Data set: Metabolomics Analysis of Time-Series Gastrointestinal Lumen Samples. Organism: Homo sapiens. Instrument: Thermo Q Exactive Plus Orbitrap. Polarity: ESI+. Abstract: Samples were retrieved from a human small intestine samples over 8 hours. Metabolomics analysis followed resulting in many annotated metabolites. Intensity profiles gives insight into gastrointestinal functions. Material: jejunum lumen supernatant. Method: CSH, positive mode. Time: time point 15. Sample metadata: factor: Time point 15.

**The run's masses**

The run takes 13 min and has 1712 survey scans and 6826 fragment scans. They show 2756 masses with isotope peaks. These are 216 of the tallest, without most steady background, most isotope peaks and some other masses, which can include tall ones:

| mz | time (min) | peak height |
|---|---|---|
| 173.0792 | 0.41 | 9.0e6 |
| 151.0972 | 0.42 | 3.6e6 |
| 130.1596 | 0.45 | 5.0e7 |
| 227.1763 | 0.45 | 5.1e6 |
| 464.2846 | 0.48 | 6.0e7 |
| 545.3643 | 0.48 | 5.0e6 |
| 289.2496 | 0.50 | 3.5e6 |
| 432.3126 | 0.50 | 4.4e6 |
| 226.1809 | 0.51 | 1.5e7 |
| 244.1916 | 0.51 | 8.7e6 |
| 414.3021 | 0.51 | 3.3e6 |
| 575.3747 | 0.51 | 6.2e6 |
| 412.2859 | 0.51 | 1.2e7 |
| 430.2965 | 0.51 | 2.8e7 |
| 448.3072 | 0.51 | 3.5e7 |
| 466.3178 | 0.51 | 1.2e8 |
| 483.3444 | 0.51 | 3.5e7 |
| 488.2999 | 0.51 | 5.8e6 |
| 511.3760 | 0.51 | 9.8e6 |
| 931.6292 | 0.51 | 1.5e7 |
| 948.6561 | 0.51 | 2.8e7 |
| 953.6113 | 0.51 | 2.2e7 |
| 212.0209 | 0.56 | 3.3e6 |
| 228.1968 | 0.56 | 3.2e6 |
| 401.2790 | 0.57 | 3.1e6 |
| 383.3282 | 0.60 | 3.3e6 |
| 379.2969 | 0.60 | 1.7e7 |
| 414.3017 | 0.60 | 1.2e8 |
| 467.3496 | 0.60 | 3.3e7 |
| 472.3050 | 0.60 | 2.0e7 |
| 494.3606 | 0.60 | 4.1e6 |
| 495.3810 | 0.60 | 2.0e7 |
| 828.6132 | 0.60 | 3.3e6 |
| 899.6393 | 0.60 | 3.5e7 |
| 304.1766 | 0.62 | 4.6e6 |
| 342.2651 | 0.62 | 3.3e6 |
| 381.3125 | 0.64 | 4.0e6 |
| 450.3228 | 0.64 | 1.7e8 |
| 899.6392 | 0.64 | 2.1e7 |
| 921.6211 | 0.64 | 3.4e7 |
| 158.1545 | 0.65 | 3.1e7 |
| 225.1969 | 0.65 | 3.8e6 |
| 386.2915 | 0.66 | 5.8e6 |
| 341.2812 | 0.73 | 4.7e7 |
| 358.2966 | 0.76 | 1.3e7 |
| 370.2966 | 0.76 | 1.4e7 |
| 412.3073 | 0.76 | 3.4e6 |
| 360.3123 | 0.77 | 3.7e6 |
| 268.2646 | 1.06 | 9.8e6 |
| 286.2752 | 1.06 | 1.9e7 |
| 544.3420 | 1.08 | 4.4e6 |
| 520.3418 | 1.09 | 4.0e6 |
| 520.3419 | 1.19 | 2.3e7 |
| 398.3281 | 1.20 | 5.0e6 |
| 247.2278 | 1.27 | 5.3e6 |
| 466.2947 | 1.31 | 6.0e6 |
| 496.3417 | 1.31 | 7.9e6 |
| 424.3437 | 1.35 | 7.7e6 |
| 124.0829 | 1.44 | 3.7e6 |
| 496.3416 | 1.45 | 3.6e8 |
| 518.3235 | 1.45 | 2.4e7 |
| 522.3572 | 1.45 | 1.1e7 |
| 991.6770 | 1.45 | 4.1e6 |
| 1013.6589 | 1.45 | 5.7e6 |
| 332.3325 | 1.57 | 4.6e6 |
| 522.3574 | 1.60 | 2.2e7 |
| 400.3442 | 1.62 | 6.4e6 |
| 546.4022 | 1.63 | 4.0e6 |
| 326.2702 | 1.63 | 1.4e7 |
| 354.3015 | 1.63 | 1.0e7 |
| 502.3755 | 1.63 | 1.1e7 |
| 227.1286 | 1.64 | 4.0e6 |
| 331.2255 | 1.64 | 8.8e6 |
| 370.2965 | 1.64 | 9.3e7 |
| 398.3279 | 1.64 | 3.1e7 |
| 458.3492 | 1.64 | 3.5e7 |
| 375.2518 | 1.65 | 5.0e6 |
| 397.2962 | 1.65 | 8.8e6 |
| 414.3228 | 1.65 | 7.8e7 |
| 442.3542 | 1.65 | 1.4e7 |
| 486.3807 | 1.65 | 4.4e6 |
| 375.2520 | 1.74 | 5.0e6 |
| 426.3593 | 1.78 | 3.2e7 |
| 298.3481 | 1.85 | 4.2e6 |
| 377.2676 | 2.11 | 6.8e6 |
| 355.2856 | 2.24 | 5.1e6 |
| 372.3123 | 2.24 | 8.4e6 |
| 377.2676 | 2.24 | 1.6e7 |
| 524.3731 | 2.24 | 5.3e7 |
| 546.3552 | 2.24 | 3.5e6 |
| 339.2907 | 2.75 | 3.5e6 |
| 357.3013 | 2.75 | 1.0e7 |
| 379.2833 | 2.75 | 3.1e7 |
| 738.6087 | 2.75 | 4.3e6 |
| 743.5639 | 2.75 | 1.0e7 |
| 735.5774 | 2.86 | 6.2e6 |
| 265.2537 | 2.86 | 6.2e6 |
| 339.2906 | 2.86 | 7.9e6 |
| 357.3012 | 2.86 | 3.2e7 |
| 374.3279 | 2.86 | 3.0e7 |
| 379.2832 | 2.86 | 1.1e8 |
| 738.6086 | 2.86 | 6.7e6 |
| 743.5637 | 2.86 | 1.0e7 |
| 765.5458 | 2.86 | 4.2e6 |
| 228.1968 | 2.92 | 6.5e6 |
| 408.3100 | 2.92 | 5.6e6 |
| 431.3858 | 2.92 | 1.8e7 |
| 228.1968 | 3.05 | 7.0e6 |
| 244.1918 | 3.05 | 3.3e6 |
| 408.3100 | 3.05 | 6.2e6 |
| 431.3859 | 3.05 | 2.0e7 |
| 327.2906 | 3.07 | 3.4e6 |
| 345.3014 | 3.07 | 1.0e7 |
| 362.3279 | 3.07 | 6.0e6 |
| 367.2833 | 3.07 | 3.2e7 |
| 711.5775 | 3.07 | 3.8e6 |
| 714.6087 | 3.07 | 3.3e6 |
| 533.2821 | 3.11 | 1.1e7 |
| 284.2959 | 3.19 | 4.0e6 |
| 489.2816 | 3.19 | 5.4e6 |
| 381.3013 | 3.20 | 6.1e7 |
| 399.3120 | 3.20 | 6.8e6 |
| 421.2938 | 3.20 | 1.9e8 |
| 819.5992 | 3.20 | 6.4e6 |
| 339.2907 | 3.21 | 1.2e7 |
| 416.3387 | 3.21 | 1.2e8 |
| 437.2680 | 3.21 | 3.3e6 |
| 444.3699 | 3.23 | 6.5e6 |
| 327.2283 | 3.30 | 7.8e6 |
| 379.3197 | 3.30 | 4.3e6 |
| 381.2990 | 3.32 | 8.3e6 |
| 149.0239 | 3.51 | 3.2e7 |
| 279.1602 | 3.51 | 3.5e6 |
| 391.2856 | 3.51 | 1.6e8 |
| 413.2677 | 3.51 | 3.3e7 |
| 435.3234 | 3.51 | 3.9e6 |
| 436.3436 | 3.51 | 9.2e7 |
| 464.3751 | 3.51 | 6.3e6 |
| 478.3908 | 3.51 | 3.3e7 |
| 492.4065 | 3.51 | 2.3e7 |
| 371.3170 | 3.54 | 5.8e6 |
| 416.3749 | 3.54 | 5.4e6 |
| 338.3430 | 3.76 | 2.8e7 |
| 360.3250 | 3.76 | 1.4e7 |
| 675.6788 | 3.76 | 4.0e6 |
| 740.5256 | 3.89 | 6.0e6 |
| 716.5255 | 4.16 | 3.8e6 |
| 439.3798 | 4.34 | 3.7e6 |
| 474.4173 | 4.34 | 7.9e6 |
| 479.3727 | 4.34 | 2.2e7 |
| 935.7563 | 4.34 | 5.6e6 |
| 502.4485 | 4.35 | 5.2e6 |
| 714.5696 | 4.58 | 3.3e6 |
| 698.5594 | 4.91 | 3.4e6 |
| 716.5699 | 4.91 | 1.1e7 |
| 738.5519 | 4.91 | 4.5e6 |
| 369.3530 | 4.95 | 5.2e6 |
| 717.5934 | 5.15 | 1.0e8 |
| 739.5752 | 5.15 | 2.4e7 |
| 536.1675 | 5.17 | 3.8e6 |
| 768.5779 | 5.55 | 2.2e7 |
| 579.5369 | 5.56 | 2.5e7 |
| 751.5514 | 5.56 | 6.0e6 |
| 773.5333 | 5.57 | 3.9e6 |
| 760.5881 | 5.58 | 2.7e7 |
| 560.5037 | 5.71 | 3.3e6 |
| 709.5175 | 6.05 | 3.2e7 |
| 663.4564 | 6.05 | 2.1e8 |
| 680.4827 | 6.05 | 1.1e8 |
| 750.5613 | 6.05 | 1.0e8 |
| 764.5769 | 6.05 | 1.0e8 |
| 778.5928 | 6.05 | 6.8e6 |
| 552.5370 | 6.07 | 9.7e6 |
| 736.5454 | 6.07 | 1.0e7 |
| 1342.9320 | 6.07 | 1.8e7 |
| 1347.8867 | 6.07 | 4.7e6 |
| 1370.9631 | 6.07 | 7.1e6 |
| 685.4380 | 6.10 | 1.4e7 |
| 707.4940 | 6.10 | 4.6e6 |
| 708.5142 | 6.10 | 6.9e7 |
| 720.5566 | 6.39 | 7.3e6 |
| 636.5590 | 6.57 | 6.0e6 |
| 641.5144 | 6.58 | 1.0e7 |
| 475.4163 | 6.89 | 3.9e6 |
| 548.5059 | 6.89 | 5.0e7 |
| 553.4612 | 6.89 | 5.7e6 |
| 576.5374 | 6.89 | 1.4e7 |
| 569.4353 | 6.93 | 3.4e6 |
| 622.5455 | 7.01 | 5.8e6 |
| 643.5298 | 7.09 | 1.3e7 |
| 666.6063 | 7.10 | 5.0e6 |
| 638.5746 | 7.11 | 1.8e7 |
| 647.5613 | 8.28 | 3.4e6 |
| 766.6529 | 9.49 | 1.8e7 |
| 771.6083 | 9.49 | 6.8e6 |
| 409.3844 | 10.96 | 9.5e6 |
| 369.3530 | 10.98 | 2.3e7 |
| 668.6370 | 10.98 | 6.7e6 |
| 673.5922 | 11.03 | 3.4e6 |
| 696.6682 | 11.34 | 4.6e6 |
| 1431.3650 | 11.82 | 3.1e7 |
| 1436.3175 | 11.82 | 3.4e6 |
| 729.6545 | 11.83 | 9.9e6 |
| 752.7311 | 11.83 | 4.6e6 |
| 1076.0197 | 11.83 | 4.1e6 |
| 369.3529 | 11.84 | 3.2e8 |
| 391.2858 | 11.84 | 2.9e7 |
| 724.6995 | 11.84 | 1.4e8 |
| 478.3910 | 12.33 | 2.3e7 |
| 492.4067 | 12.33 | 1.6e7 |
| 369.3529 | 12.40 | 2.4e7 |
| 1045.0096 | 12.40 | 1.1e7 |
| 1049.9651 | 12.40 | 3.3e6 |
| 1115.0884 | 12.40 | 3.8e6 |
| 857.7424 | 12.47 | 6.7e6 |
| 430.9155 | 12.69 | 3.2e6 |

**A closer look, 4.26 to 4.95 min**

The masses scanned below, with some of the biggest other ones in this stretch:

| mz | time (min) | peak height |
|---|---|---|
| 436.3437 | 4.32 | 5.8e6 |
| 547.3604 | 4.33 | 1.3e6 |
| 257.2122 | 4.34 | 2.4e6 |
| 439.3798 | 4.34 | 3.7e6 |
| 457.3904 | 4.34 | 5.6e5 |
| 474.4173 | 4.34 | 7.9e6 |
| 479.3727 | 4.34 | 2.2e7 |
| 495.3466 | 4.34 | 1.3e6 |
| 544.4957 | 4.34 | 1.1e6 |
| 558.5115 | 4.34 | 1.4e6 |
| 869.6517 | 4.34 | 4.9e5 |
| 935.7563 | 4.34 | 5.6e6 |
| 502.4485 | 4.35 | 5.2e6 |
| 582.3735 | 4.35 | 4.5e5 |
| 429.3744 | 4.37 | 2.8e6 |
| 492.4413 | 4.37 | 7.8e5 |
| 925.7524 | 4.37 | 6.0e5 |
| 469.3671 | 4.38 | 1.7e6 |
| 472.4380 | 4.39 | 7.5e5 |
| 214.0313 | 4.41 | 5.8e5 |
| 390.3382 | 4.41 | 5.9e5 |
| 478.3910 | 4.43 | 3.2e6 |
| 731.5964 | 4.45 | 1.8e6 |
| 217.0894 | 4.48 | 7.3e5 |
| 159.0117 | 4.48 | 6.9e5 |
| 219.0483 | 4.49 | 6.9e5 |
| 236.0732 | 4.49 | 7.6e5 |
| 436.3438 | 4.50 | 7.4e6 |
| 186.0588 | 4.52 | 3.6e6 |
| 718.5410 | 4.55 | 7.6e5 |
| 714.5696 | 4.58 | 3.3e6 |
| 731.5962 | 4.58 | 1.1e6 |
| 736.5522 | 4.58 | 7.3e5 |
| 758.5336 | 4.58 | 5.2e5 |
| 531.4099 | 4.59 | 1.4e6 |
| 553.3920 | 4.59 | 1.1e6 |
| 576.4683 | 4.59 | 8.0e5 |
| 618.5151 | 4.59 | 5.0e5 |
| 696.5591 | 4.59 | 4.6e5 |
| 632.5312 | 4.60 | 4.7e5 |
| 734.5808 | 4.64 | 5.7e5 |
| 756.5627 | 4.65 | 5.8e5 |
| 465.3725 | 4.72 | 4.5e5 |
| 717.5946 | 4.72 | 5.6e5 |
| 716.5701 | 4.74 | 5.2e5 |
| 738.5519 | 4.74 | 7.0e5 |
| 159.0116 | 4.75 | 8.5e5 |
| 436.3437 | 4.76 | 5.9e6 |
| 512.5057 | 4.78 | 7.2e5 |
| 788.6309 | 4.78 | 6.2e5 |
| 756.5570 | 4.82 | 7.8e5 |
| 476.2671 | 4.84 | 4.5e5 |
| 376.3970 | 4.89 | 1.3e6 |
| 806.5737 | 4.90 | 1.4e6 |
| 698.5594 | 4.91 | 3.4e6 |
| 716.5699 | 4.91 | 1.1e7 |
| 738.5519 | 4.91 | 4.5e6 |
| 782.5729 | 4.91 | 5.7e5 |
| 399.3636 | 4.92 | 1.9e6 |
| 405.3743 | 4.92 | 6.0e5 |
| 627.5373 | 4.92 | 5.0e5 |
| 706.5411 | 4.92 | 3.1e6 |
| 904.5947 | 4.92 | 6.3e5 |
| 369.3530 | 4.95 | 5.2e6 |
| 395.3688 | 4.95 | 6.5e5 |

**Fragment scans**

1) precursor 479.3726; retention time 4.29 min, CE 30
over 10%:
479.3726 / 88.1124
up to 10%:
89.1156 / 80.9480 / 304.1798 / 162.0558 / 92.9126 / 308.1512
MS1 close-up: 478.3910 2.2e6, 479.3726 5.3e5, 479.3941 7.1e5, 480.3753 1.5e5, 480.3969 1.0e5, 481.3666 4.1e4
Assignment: Ion formula C27H52NaO5+; adduct and structure open. This ion alone may not settle the call. The spectrum may be mixed.

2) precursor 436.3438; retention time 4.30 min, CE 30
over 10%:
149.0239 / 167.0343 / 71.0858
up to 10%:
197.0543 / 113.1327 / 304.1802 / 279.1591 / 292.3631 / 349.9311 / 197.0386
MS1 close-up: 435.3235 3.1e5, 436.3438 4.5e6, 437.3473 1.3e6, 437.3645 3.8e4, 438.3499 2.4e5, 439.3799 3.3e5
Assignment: Ion C26H46NO4+, likely [M+NH4]+ of C26H42O4; structure open. Class: Benzene and substituted derivatives.
Peaks: 71.0858 C5H11+ | 149.0239 C8H5O3+ | 167.0343 C8H7O4+
Ranked candidates for C26H42O4 [M+NH4]+: Dinonyl phthalate, CCCCCCCCCOC(=O)c1ccccc1C(=O)OCCCCCCCCC, p=11% | Octyl decyl phthalate, CCCCCCCCCCOC(=O)c1ccccc1C(=O)OCCCCCCCC, p=5% | 1-O-heptyl 2-O-undecyl benzene-1,2-dicarboxylate, CCCCCCCCCCCOC(=O)c1ccccc1C(=O)OCCCCCCC, p=4% | bis(2-ethylheptyl) benzene-1,2-dicarboxylate, CCCCCC(CC)COC(=O)c1ccccc1C(=O)OCC(CC)CCCCC, p=3% | not listed, p=77%

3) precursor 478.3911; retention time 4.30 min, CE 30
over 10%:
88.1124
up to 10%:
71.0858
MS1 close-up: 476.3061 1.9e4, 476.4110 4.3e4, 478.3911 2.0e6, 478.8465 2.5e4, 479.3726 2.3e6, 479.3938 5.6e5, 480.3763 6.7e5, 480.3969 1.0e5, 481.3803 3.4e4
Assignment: Tentative composition C29H52NO4+.
Peaks: 88.1124 C5H14N+

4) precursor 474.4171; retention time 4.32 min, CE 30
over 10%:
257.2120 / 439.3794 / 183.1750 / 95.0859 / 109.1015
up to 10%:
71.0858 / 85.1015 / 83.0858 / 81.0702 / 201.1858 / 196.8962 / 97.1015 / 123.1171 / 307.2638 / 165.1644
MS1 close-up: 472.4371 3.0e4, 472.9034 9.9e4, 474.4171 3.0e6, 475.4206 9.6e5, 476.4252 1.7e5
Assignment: Elutes with scan 1, and together they fit one molecule, C27H52O5, as [M+Na]+ there and [M+NH4]+ here. [M+NH4]+ of DG 12:0_12:0, C27H52O5 (rule-based lipid annotation).
Peaks: 71.0858 C5H11+ | 83.0858 C6H11+ | 85.1015 C6H13+ | 95.0859 C7H11+ | 109.1015 C8H13+ | 183.1750 C12H23O+ | 257.2120 C15H29O3+ | 439.3794 C27H51O4+

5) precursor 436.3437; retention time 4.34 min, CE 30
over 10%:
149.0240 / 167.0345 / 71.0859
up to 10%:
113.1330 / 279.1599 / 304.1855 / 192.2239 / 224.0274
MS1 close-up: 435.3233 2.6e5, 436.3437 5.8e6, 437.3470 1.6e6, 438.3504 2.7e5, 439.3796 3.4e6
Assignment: Ion C26H46NO4+, likely [M+NH4]+ of C26H42O4; structure open.
Peaks: 71.0859 C5H11+ | 149.0240 C8H5O3+ | 167.0345 C8H7O4+
Ranked candidates for C26H42O4 [M+NH4]+: Dinonyl phthalate, CCCCCCCCCOC(=O)c1ccccc1C(=O)OCCCCCCCCC, p=11% | Octyl decyl phthalate, CCCCCCCCCCOC(=O)c1ccccc1C(=O)OCCCCCCCC, p=5% | 1-O-heptyl 2-O-undecyl benzene-1,2-dicarboxylate, CCCCCCCCCCCOC(=O)c1ccccc1C(=O)OCCCCCCC, p=4% | bis(2-ethylheptyl) benzene-1,2-dicarboxylate, CCCCCC(CC)COC(=O)c1ccccc1C(=O)OCC(CC)CCCCC, p=3% | not listed, p=77%

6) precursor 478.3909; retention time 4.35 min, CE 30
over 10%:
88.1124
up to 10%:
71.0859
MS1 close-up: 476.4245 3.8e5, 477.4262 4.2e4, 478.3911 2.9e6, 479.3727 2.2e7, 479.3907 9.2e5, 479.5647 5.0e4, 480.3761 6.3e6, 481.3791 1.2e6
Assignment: Tentative composition C29H52NO4+.
Peaks: 71.0859 C5H11+ | 88.1124 C5H14N+

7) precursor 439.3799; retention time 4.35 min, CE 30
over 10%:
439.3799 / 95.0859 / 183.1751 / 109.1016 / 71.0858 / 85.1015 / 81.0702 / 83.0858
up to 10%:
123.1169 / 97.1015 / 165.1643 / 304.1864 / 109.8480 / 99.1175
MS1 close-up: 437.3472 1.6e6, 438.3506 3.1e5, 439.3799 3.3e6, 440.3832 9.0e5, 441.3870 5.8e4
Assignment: Appears at about the same time as scan 4, and the two masses fit one molecule, C27H52O5, as [M+NH4]+ there and [M+H-H2O]+ here. So this ion is probably C27H51O4+.
Peaks: 71.0858 C5H11+ | 81.0702 C6H9+ | 83.0858 C6H11+ | 85.1015 C6H13+ | 95.0859 C7H11+ | 97.1015 C7H13+ | 109.1016 C8H13+ | 123.1169 C9H15+ | 165.1643 C12H21+ | 183.1751 C12H23O+ | 439.3799 C27H51O4+ (precursor)

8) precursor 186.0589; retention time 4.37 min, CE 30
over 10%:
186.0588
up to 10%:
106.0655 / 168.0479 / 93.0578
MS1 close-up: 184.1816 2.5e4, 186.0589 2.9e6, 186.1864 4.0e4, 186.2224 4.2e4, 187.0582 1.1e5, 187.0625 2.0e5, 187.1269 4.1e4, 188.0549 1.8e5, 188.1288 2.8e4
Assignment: Tentative composition C8H12NO2S+. This spectrum alone may not be enough to confirm it.
Peaks: 93.0578 C6H7N+• | 106.0655 C7H8N+ | 168.0479 C8H10NOS+ | 186.0588 C8H12NO2S+ (precursor)

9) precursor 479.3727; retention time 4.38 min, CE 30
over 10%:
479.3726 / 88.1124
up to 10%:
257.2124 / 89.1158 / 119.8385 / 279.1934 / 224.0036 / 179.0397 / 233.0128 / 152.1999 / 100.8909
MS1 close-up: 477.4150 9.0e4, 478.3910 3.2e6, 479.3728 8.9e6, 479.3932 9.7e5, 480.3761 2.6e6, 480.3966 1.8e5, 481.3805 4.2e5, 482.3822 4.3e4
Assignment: Appears at about the same time as scan 4, and together they fit one molecule, C27H52O5, as [M+NH4]+ there and [M+Na]+ here. The ion is then C27H52NaO5+.

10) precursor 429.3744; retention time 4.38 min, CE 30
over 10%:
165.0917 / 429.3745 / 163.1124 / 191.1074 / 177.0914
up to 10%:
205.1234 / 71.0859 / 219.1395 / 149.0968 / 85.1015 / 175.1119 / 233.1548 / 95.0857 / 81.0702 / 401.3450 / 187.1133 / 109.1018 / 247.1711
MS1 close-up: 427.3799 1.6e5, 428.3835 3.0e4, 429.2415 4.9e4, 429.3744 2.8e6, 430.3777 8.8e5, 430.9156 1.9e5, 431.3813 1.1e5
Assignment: Ion formula C29H49O2+; adduct and structure open. Class: Prenol lipids.
Peaks: 71.0859 C5H11+ | 85.1015 C6H13+ | 95.0857 C7H11+ | 149.0968 C10H13O+ | 163.1124 C11H15O+ | 165.0917 C10H13O2+ | 175.1119 C12H15O+ | 177.0914 C11H13O2+ | 191.1074 C12H15O2+ | 205.1234 C13H17O2+ | 219.1395 C14H19O2+ | 233.1548 C15H21O2+ | 429.3745 C29H49O2+ (precursor)

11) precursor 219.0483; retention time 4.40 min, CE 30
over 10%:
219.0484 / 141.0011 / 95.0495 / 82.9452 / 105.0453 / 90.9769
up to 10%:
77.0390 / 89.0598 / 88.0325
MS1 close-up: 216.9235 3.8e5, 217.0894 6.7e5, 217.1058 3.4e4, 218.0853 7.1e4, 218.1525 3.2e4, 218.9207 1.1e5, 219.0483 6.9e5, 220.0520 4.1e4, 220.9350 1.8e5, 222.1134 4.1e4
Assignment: [M+H]+ of C12H10O2S, probably Diphenylsulfone, O=S(=O)(c1ccccc1)c1ccccc1. Class: Benzene and substituted derivatives.
Peaks: 77.0390 C6H5+ phenyl | 95.0495 C6H7O+ | 141.0011 C6H5O2S+ | 219.0484 C12H11O2S+ (precursor)
Ranked candidates for C12H10O2S [M+H]+: Diphenylsulfone, O=S(=O)(c1ccccc1)c1ccccc1, p=86% | not listed, p=14%

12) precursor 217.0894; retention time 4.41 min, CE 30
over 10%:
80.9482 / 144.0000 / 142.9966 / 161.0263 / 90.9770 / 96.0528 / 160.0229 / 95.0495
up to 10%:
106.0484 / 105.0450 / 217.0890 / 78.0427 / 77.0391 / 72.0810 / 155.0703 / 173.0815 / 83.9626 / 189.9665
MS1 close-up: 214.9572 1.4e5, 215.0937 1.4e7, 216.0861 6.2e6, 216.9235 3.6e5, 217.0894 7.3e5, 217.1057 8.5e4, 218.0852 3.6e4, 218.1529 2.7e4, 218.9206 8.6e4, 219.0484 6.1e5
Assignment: Mass differences fit C4H8 to 161.0263. Low-mass fragments fit 95.0495 C6H7O+.

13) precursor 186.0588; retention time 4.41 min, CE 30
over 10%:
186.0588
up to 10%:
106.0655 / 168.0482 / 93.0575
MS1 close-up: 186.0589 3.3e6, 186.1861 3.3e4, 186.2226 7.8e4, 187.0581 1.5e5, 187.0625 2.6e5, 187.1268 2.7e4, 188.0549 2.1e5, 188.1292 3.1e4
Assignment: Tentative composition C8H12NO2S+. This spectrum alone may not be enough to confirm it.
Peaks: 93.0575 C6H7N+• | 106.0655 C7H8N+ | 168.0482 C8H10NOS+ | 186.0588 C8H12NO2S+ (precursor)

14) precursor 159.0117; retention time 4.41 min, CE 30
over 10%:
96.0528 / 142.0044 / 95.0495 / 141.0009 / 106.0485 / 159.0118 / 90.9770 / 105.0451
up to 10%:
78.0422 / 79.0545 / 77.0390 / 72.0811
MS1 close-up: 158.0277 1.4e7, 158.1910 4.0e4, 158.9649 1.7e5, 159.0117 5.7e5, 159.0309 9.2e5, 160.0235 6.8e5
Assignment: Ion formula C6H7O3S+; adduct and structure open. Much of the strong signal is not assigned to this ion. The spectrum may be mixed.

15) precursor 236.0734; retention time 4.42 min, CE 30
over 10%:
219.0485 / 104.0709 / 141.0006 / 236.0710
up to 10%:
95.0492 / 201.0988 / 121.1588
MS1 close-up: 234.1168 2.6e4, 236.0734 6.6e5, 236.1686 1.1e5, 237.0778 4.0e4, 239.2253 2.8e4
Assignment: Low-mass fragments fit 104.0709 C4H10NO2+, 95.0492 C6H7O+.

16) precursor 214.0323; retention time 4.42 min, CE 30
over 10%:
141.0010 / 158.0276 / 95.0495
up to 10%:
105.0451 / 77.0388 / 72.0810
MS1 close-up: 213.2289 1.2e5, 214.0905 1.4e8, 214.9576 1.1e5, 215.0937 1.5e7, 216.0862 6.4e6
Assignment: No confident match or formula. The spectrum may be mixed.

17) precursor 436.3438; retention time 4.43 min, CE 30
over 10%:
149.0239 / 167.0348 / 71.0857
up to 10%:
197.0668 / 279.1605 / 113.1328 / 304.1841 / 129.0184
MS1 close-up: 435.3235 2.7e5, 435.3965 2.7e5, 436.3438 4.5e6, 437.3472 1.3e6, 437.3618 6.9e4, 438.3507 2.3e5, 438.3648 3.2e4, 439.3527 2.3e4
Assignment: Ion C26H46NO4+, likely [M+NH4]+ of C26H42O4; structure open. Class: Benzene and substituted derivatives.
Peaks: 71.0857 C5H11+ | 149.0239 C8H5O3+ | 167.0348 C8H7O4+
Ranked candidates for C26H42O4 [M+NH4]+: Dinonyl phthalate, CCCCCCCCCOC(=O)c1ccccc1C(=O)OCCCCCCCCC, p=11% | Octyl decyl phthalate, CCCCCCCCCCOC(=O)c1ccccc1C(=O)OCCCCCCCC, p=5% | 1-O-heptyl 2-O-undecyl benzene-1,2-dicarboxylate, CCCCCCCCCCCOC(=O)c1ccccc1C(=O)OCCCCCCC, p=4% | bis(2-ethylheptyl) benzene-1,2-dicarboxylate, CCCCCC(CC)COC(=O)c1ccccc1C(=O)OCC(CC)CCCCC, p=3% | not listed, p=77%

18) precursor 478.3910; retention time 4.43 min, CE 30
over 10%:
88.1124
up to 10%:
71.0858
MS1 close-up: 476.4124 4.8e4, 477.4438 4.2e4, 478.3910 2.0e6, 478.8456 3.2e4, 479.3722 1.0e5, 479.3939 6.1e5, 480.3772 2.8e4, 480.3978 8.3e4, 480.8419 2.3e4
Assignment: Tentative composition C29H52NO4+.
Peaks: 88.1124 C5H14N+

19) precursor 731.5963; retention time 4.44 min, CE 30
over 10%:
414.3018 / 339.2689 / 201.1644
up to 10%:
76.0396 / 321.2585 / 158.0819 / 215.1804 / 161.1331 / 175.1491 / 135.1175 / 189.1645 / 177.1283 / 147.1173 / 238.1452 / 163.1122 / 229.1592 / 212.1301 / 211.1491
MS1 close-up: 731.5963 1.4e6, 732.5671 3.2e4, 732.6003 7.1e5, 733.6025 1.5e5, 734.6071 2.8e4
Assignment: Ion C44H79N2O6+, likely [M+NH4]+ of C44H75NO6; structure open.
Peaks: 76.0396 C2H6NO2+ | 158.0819 C7H12NO3+ | 161.1331 C12H17+ | 175.1491 C13H19+ | 201.1644 C15H21+ | 215.1804 C16H23+ | 321.2585 C24H33+ | 339.2689 C24H35O+ | 414.3018 C26H40NO3+
Ranked candidates for C44H75NO6 [M+NH4]+: CCCCCCCCC=CCCCCCCCC(=O)OC1CCC2(C)C(C1)CC(O)C1C2CCC2(C)C(C(C)CCC(=O)NCC(=O)O)CCC12 (in silico), p=11% | CCCCCCCCC=CCCCCCCCC(=O)OC1CCC2(C)C(CCC3C2CC(O)C2(C)C(C(C)CCC(=O)NCC(=O)O)CCC32)C1 (in silico), p=4% | CCCCCCC(O)CC=CCCCCCCCC(=O)OC1CC2C(CCC3CCCCC32C)C2CCC(C(C)CCC(=O)NCC(=O)O)C12C (in silico), p=3% | not listed, p=82%

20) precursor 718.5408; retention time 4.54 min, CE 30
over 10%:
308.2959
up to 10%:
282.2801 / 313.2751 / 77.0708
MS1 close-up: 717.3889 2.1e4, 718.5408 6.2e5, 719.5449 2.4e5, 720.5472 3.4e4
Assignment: Ion formula C39H77NO8P+; adduct and structure open. Class: Glycerophospholipids.
Peaks: 308.2959 C20H38NO+
Ranked candidates for C39H76NO8P [M+H]+: CCCCCCC=CCCCCCCCCCC(=O)NCCOP(=O)(O)OCC(O)COC(=O)CCCCCCCCCCCCCCC, p=10% | CCCCCCCCC=CCCCCCCCC(=O)NCCOP(=O)(O)OCC(COCCCCCCCCCCC(C)C)OC(=O)CC, p=4% | CCCCCCC=CCCCCCCCCCC(=O)NCCOP(=O)(O)OCC(COCCCCCCCCCCCCCC)OC(C)=O, p=4% | not listed, p=82%

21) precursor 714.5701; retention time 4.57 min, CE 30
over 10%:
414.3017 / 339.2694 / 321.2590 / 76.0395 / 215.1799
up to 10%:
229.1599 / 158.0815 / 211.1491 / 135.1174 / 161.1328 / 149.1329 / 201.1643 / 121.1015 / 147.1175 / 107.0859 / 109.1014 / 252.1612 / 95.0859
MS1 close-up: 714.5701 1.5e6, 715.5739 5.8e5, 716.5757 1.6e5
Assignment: Ion formula C44H76NO6+; adduct and structure open.
Peaks: 76.0395 C2H6NO2+ | 107.0859 C8H11+ | 109.1014 C8H13+ | 121.1015 C9H13+ | 135.1174 C10H15+ | 147.1175 C11H15+ | 149.1329 C11H17+ | 158.0815 C7H12NO3+ | 161.1328 C12H17+ | 201.1643 C15H21+ | 211.1491 C16H19+ | 215.1799 C16H23+ | 229.1599 C16H21O+ | 321.2590 C24H33+ | 339.2694 C24H35O+ | 414.3017 C26H40NO3+

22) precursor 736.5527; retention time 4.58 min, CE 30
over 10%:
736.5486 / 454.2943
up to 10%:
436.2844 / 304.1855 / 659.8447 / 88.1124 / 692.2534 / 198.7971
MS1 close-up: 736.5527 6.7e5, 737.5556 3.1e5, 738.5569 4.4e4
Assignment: Comes out with scan 21, and together they fit one molecule, C44H75NO6, as [M+H]+ there and [M+Na]+ here. So this ion is probably C44H75NNaO6+.
Peaks: 454.2943 C26H41NNaO4+ | 736.5486 C44H75NNaO6+ (precursor)
Ranked candidates for C44H75NO6 [M+Na]+: CCCCCCCCC=CCCCCCCCC(=O)OC1CCC2(C)C(CCC3C2CC(O)C2(C)C(C(C)CCC(=O)NCC(=O)O)CCC32)C1 (in silico), p=7% | CCCCCCCCC=CCCCCCCCC(=O)OC1CC2C(CCC3CC(O)CCC32C)C2CCC(C(C)CCC(=O)NCC(=O)O)C12C (in silico), p=4% | not listed, p=89%

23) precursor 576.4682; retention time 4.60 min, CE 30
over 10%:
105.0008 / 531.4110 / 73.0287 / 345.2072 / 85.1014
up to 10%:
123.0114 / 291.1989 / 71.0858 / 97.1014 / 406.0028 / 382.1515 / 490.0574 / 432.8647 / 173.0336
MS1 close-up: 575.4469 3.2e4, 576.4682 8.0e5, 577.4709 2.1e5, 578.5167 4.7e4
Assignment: Ion C32H66NO5S+, likely [M+NH4]+ of C32H62O5S; structure open.
Peaks: 71.0858 C5H11+ | 73.0287 C3H5O2+ | 85.1014 C6H13+ | 97.1014 C7H13+ | 105.0008 C3H5O2S+ | 123.0114 C3H7O3S+ | 531.4110 C30H59O5S+

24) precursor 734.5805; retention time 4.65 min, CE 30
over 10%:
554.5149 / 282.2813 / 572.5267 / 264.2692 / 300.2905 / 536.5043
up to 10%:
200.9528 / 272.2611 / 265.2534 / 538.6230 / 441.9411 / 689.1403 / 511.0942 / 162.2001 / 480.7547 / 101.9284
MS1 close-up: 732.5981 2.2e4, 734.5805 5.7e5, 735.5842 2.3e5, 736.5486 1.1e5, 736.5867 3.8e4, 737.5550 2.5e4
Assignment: Ion C40H80NO10+, likely [M+H]+ of C40H79NO10; structure open.
Peaks: 264.2692 C18H34N+ | 265.2534 C18H33O+ | 300.2905 C18H38NO2+ | 536.5043 C34H66NO3+ | 554.5149 C34H68NO4+ | 572.5267 C34H70NO5+

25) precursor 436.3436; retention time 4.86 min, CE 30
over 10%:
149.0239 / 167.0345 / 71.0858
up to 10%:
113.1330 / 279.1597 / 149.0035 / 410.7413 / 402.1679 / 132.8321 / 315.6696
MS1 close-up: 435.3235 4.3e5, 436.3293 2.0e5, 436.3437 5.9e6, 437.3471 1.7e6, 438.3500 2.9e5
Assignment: Ion C26H46NO4+, likely [M+NH4]+ of C26H42O4; structure open.
Peaks: 71.0858 C5H11+ | 149.0239 C8H5O3+ | 167.0345 C8H7O4+
Ranked candidates for C26H42O4 [M+NH4]+: Dinonyl phthalate, CCCCCCCCCOC(=O)c1ccccc1C(=O)OCCCCCCCCC, p=11% | Octyl decyl phthalate, CCCCCCCCCCOC(=O)c1ccccc1C(=O)OCCCCCCCC, p=5% | 1-O-heptyl 2-O-undecyl benzene-1,2-dicarboxylate, CCCCCCCCCCCOC(=O)c1ccccc1C(=O)OCCCCCCC, p=4% | bis(2-ethylheptyl) benzene-1,2-dicarboxylate, CCCCCC(CC)COC(=O)c1ccccc1C(=O)OCC(CC)CCCCC, p=3% | not listed, p=77%

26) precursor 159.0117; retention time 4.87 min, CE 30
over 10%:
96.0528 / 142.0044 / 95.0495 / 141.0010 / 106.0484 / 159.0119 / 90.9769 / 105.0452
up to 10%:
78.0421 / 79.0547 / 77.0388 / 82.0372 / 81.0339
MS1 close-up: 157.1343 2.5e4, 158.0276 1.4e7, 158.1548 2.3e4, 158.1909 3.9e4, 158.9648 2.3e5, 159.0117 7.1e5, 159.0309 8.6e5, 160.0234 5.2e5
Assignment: Ion formula C6H7O3S+; adduct and structure open. Much of the strong signal is not assigned to this ion. The spectrum may be mixed.

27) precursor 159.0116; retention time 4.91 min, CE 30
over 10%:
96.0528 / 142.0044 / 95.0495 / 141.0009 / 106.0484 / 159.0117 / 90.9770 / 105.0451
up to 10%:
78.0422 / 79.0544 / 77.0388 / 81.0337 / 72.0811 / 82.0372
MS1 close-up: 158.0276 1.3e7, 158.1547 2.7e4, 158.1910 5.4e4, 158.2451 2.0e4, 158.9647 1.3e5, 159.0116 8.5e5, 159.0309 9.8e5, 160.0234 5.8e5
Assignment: Ion formula C6H7O3S+; adduct and structure open. Much of the strong signal is not assigned to this ion. The spectrum may be mixed.

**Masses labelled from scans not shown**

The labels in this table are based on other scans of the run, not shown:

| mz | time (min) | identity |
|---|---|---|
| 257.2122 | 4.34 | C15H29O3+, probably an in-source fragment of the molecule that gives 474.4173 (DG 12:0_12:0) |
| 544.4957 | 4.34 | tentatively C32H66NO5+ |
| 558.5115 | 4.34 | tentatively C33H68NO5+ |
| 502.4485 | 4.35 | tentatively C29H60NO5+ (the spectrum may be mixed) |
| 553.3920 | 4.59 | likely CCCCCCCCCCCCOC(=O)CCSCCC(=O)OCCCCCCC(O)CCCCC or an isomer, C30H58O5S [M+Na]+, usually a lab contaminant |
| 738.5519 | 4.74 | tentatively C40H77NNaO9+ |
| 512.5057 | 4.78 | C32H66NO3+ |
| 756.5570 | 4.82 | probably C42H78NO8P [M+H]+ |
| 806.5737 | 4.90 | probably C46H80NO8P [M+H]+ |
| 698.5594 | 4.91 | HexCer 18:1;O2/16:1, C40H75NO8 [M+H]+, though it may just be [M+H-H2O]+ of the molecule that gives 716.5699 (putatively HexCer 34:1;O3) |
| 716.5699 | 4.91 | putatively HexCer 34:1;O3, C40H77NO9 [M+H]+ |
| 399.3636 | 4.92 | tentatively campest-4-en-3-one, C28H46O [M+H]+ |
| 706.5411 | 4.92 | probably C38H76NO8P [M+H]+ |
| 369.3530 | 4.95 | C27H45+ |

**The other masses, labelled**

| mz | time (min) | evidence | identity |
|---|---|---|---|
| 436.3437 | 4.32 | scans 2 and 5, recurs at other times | probably C26H42O4 [M+NH4]+ (perhaps background, or a peak's tail) |
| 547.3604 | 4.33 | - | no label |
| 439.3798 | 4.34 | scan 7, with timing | probably [M+H-H2O]+ of the molecule that gives 474.4173 (DG 12:0_12:0) |
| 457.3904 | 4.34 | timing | probably [M+H]+ of the molecule that gives 474.4173 (DG 12:0_12:0) |
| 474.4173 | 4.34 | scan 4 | DG 12:0_12:0, C27H52O5 [M+NH4]+ |
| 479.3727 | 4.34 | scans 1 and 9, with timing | probably [M+Na]+ of the molecule that gives 474.4173 (DG 12:0_12:0) |
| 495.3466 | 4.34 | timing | probably [M+K]+ of the molecule that gives 474.4173 (DG 12:0_12:0) |
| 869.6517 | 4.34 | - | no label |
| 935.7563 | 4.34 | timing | probably [2M+Na]+ of the molecule that gives 474.4173 (DG 12:0_12:0) |
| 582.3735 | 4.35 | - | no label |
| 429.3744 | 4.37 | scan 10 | C29H49O2+ |
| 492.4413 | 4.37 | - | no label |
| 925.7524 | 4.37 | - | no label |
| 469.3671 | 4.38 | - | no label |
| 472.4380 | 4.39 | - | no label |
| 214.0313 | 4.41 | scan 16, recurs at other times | no label (perhaps background, or a peak's tail) |
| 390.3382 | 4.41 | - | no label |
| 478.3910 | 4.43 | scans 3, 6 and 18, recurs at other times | tentatively C29H52NO4+ (perhaps background, or a peak's tail) |
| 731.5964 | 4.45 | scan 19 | probably C44H75NO6 [M+NH4]+ |
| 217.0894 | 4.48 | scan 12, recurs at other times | no label (perhaps background, or a peak's tail) |
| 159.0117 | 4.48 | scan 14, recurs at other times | probably C6H7O3S+ (the spectrum may be mixed) (perhaps background, or a peak's tail) |
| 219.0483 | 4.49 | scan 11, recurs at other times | likely Diphenylsulfone, C12H10O2S [M+H]+, usually a lab contaminant (perhaps background, or a peak's tail) |
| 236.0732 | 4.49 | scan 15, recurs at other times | no label (perhaps background, or a peak's tail) |
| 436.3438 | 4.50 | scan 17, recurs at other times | probably C26H42O4 [M+NH4]+ (perhaps background, or a peak's tail) |
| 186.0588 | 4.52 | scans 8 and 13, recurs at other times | tentatively C8H12NO2S+ (perhaps background, or a peak's tail) |
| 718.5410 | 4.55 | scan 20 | C39H77NO8P+ |
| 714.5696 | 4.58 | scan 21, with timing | probably [M+H]+ of the molecule that gives 736.5522 (C44H75NO6) |
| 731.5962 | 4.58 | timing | probably [M+NH4]+ of the molecule that gives 736.5522 (C44H75NO6) |
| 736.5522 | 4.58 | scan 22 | probably C44H75NO6 [M+Na]+ |
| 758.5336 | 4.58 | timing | probably [M+2Na-H]+ of the molecule that gives 736.5522 (C44H75NO6) |
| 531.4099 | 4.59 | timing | probably [M+H]+ of the molecule that gives 553.3920 (likely CCCCCCCCCCCCOC(=O)CCSCCC(=O)OCCCCCCC(O)CCCCC or an isomer), usually a lab contaminant |
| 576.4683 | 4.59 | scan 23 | probably C32H62O5S [M+NH4]+ |
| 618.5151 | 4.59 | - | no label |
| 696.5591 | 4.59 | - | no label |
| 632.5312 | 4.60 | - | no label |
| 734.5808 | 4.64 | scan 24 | probably C40H79NO10 [M+H]+ |
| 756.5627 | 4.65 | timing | probably [M+Na]+ of the molecule that gives 734.5808 (C40H79NO10) |
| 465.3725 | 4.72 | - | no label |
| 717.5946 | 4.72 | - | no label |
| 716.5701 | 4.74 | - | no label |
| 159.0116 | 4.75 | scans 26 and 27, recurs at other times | probably C6H7O3S+ (the spectrum may be mixed) (perhaps background, or a peak's tail) |
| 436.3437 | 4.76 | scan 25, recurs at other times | probably C26H42O4 [M+NH4]+ (perhaps background, or a peak's tail) |
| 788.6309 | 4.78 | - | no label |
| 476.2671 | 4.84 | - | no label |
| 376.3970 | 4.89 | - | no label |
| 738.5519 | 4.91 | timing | probably [M+Na]+ of the molecule that gives 716.5699 (putatively HexCer 34:1;O3) |
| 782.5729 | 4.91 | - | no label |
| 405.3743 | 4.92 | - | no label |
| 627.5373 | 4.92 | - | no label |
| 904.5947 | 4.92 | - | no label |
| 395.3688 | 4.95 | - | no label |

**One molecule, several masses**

- At 4.34 min, 7 masses probably come from one molecule, DG 12:0_12:0 (C27H52O5): 474.4173 [M+NH4]+, 457.3904 [M+H]+, 479.3727 [M+Na]+, 495.3466 [M+K]+, 439.3798 [M+H-H2O]+, 935.7563 [2M+Na]+ and 257.2122 fragment.
- At 4.58 min, 4 masses probably come from one molecule, C44H75NO6: 736.5522 [M+Na]+, 714.5696 [M+H]+, 731.5962 [M+NH4]+ and 758.5336 [M+2Na-H]+.
- At 4.59 min, 2 masses probably come from one molecule, likely CCCCCCCCCCCCOC(=O)CCSCCC(=O)OCCCCCCC(O)CCCCC or an isomer (C30H58O5S), usually a lab contaminant: 553.3920 [M+Na]+ and 531.4099 [M+H]+.
- At 4.64 min, 2 masses probably come from one molecule, C40H79NO10: 734.5808 [M+H]+ and 756.5627 [M+Na]+.
- At 4.91 min, 2 masses probably come from one molecule, putatively HexCer 34:1;O3 (C40H77NO9): 716.5699 [M+H]+ and 738.5519 [M+Na]+.